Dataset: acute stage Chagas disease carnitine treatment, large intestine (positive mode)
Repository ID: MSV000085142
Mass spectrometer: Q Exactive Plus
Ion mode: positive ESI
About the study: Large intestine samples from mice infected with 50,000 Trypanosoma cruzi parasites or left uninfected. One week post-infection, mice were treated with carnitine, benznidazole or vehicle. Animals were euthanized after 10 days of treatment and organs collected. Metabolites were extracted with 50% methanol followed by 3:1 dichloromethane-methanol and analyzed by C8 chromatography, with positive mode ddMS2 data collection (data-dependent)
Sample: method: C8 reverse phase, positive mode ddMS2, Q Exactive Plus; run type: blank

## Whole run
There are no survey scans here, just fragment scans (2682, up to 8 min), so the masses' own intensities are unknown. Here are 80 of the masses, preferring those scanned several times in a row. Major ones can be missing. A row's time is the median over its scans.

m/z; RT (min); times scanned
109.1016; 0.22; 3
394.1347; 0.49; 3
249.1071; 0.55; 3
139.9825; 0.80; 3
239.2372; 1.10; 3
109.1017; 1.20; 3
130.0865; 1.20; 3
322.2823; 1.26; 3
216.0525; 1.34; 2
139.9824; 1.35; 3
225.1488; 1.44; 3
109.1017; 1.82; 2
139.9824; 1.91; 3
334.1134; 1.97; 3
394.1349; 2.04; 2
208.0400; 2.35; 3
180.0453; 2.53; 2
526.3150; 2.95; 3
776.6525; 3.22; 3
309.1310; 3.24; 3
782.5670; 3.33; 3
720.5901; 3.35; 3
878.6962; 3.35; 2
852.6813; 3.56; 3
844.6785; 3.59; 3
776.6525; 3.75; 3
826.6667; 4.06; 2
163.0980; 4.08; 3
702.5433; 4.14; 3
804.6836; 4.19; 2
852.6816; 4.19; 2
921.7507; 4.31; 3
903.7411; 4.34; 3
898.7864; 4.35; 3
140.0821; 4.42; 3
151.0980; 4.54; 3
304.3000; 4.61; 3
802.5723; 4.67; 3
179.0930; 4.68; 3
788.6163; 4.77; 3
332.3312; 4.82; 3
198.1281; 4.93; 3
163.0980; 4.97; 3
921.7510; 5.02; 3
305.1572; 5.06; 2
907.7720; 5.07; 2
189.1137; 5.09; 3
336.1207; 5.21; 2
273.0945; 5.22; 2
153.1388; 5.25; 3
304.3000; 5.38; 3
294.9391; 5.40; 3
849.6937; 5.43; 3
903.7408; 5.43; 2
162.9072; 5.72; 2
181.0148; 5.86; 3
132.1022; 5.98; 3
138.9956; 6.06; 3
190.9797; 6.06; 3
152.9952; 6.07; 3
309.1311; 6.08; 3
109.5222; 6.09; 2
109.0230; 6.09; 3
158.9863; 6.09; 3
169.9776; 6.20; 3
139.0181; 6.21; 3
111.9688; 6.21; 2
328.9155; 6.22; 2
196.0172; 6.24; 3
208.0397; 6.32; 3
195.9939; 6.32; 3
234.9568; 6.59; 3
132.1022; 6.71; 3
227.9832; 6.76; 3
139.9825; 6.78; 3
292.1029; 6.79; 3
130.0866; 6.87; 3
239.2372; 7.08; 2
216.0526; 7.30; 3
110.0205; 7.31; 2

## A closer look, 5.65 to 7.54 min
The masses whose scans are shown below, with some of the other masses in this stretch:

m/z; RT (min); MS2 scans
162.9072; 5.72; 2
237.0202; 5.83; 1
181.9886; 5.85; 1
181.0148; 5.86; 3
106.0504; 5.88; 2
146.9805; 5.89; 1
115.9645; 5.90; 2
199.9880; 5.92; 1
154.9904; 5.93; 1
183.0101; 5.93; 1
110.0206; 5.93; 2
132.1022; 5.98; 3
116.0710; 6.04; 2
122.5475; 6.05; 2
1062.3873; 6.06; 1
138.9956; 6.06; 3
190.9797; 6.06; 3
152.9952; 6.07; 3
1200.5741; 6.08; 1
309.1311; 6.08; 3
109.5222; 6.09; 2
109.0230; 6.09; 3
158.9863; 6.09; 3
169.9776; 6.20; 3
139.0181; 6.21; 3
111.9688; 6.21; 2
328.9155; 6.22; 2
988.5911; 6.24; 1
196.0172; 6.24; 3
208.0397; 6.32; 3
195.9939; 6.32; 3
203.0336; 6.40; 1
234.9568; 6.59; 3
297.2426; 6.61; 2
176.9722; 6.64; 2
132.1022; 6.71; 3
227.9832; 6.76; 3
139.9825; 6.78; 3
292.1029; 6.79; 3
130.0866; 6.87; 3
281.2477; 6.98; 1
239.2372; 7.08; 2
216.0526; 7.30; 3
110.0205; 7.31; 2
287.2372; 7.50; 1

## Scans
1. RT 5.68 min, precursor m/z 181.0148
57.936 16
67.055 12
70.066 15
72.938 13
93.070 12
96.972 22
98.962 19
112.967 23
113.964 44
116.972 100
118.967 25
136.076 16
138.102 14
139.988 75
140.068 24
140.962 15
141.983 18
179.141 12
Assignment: Likely inorganic or metal-containing ion. Confidence 0.80.

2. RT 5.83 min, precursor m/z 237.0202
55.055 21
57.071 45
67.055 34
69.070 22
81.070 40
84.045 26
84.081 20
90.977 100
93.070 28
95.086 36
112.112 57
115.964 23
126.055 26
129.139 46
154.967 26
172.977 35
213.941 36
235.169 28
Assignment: Low-mass fragments fit 67.055 C5H7+. No confident formula. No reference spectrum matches.

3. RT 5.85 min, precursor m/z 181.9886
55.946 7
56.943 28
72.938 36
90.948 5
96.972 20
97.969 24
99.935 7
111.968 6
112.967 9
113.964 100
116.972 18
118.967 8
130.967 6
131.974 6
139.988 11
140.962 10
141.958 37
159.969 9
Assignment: Likely inorganic or metal-containing ion. Confidence 0.80.

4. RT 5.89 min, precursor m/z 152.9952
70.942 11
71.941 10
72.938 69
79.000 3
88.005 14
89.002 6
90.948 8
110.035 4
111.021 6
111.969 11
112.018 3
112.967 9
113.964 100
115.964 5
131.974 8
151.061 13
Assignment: Likely inorganic or metal-containing ion. Confidence 0.80.

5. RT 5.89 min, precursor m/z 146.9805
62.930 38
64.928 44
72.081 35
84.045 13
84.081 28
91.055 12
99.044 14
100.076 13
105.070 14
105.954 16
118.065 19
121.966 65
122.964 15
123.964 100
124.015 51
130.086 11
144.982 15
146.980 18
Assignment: Likely inorganic or metal-containing ion. Confidence 0.80.

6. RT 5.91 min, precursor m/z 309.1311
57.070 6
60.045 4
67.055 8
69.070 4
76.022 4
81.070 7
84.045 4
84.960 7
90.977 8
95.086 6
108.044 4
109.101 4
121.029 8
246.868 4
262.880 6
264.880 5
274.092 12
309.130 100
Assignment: Low-mass fragments fit 109.101 C8H13+, 108.044 C6H6NO+, 95.086 C7H11+, 84.045 C4H6NO+, 81.070 C6H9+, 69.070 C5H9+, 67.055 C5H7+, 60.045 C2H6NO+, 57.070 C4H9+. Commonly read as 84.045 (glutamate or glutamine fragment), though other structures fit. No confident formula. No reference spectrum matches.

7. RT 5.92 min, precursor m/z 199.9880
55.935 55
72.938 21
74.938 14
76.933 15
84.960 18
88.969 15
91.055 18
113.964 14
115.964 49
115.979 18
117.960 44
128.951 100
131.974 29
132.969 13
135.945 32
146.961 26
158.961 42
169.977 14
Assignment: Likely inorganic or metal-containing ion. Confidence 0.80.

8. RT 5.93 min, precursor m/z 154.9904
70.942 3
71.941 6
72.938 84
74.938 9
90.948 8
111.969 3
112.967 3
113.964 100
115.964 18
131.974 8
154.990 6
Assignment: Likely inorganic or metal-containing ion. Confidence 0.80.

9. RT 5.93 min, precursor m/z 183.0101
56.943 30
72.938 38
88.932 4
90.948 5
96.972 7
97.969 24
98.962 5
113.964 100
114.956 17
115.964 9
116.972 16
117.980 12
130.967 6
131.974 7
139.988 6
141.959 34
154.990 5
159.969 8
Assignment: Likely inorganic or metal-containing ion. Confidence 0.80.

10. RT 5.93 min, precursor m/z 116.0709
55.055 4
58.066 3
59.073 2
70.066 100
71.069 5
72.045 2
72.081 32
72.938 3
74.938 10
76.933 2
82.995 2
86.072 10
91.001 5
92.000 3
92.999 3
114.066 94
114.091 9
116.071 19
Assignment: Tentative composition C5H10NO2+. This spectrum alone may not be enough to confirm it. Confidence 0.77.
Possible structures for C5H9NO2 [M+H]+ (probability): Proline, O=C(O)C1CCCN1 (0.49); 2-imino-3-methylbutanoic acid, CC(C)C(=N)C(=O)O (0.03); none of these (0.48)
Peaks: 116.071 C5H10NO2+ (precursor); 72.081 C4H10N+ (CO2 lost); 70.066 C4H8N+ (CH2O2 lost); 55.055 C4H7+ (CH3NO2 lost)

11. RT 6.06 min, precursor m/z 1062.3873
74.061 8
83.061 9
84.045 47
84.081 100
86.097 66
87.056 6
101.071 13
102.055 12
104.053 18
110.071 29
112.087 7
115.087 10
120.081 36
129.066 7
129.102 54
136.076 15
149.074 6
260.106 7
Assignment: Low-mass fragments fit 136.076 C8H10NO+, 129.102 C6H13N2O+, 129.066 C5H9N2O2+, 120.081 C8H10N+, 115.087 C5H11N2O+, 112.087 C5H10N3+, 110.071 C5H8N3+, 102.055 C4H8NO2+, 101.071 C4H9N2O+, 87.056 C3H7N2O+, 86.097 C5H12N+, 84.081 C5H10N+, 84.045 C4H6NO+, 83.061 C4H7N2+, 74.061 C3H8NO+. Commonly read as 120.081 (phenylalanine immonium), 110.071 (histidine immonium), 86.097 (leucine or isoleucine immonium), though other structures fit. No confident formula. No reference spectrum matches.

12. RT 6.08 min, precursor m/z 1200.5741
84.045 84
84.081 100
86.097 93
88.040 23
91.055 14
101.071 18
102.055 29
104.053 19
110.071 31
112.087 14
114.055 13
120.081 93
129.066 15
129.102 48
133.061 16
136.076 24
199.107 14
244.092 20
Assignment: Low-mass fragments fit 136.076 C8H10NO+, 129.102 C6H13N2O+, 129.066 C5H9N2O2+, 120.081 C8H10N+, 114.055 C5H8NO2+, 112.087 C5H10N3+, 110.071 C5H8N3+, 102.055 C4H8NO2+, 101.071 C4H9N2O+, 91.055 C7H7+, 88.040 C3H6NO2+, 86.097 C5H12N+, 84.081 C5H10N+, 84.045 C4H6NO+. Commonly read as 136.076 (tyrosine immonium), 120.081 (phenylalanine immonium), 110.071 (histidine immonium), though other structures fit. No confident formula. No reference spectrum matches.

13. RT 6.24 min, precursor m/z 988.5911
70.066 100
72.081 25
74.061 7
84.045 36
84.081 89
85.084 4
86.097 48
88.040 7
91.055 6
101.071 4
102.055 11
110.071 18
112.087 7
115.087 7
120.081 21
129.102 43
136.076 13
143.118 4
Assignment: Low-mass fragments fit 136.076 C8H10NO+, 129.102 C6H13N2O+, 120.081 C8H10N+, 115.087 C5H11N2O+, 112.087 C5H10N3+, 110.071 C5H8N3+, 102.055 C4H8NO2+, 91.055 C7H7+, 88.040 C3H6NO2+, 86.097 C5H12N+, 84.081 C5H10N+, 84.045 C4H6NO+, 74.061 C3H8NO+, 72.081 C4H10N+, 70.066 C4H8N+. Commonly read as 120.081 (phenylalanine immonium), 110.071 (histidine immonium), 86.097 (leucine or isoleucine immonium), though other structures fit. No confident formula. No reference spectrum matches.

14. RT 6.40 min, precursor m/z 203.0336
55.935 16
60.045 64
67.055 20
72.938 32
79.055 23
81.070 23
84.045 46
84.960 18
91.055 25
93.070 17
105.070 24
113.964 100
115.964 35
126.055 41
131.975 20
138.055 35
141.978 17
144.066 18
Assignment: Low-mass fragments fit 126.055 C6H8NO2+, 91.055 C7H7+, 84.045 C4H6NO+, 79.055 C6H7+. Commonly read as 91.055 (benzyl or tropylium), 84.045 (glutamate or glutamine fragment), though other structures fit. No confident formula. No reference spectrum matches.

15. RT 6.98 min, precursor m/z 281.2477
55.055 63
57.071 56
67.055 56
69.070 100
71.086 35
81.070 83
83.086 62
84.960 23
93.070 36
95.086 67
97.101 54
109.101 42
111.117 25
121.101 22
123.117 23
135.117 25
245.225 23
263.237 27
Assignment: Composition C18H33O2+; not identified further. Confidence 1.00. Likely class: Fatty Acyls.
Peaks: 263.237 C18H31O+ (H2O lost); 135.117 C10H15+ (C8H18O2 lost); 123.117 C9H15+ (C9H18O2 lost); 121.101 C9H13+ (C9H20O2 lost); 111.117 C8H15+ (C10H18O2 lost); 109.101 C8H13+ (C10H20O2 lost); 97.101 C7H13+ (C11H20O2 lost); 95.086 C7H11+ (C11H22O2 lost); 93.070 C7H9+ (C11H24O2 lost); 83.086 C6H11+ (C12H22O2 lost); 81.070 C6H9+; 71.086 C5H11+; 69.070 C5H9+; 67.055 C5H7+; 57.071 C4H9+; 55.055 C4H7+

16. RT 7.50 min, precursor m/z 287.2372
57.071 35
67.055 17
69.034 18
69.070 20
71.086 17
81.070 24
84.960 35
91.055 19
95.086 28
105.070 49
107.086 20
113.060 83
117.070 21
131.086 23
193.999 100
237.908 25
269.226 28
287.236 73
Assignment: Composition C20H31O+; not identified further. Confidence 0.99.
Peaks: 287.236 C20H31O+ (precursor); 131.086 C10H11+ (C10H20O lost); 117.070 C9H9+ (C11H22O lost); 107.086 C8H11+ (C12H20O lost); 105.070 C8H9+ (C12H22O lost); 95.086 C7H11+ (C13H20O lost); 91.055 C7H7+ (C13H24O lost); 81.070 C6H9+; 71.086 C5H11+; 69.070 C5H9+; 69.034 C4H5O+; 67.055 C5H7+; 57.071 C4H9+

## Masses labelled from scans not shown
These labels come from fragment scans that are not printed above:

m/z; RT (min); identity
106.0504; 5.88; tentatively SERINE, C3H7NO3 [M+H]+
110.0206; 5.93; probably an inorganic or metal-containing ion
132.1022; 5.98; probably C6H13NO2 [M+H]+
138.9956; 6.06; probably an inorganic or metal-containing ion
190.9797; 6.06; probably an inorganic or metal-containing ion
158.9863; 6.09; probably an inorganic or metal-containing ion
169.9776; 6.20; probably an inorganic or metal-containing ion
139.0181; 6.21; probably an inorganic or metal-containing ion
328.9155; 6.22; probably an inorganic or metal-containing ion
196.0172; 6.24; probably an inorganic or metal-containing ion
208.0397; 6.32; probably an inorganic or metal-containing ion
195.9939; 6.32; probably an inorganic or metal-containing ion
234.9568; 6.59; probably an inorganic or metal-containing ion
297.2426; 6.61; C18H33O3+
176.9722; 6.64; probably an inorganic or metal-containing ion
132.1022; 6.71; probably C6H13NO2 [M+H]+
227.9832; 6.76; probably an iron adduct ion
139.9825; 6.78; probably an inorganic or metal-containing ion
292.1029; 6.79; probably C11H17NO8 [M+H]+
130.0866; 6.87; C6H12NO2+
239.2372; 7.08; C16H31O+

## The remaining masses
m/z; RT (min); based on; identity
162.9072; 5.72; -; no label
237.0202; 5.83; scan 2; no label
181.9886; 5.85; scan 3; probably an inorganic or metal-containing ion
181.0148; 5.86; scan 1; probably an inorganic or metal-containing ion
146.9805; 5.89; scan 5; probably an inorganic or metal-containing ion
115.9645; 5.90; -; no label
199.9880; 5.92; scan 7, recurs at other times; probably an inorganic or metal-containing ion (perhaps background, or a peak's tail)
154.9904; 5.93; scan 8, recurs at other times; probably an inorganic or metal-containing ion (perhaps background, or a peak's tail)
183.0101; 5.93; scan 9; probably an inorganic or metal-containing ion
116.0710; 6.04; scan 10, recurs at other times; tentatively C5H10NO2+ (perhaps background, or a peak's tail)
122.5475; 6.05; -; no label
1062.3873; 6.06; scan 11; no label
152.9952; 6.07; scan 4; probably an inorganic or metal-containing ion
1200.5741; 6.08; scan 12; no label
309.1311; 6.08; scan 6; no label
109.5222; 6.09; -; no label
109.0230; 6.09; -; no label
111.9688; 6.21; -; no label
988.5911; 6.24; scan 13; no label
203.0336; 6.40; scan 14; no label
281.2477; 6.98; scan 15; C18H33O2+
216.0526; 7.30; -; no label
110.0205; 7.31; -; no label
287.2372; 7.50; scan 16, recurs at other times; C20H31O+ (perhaps background, or a peak's tail)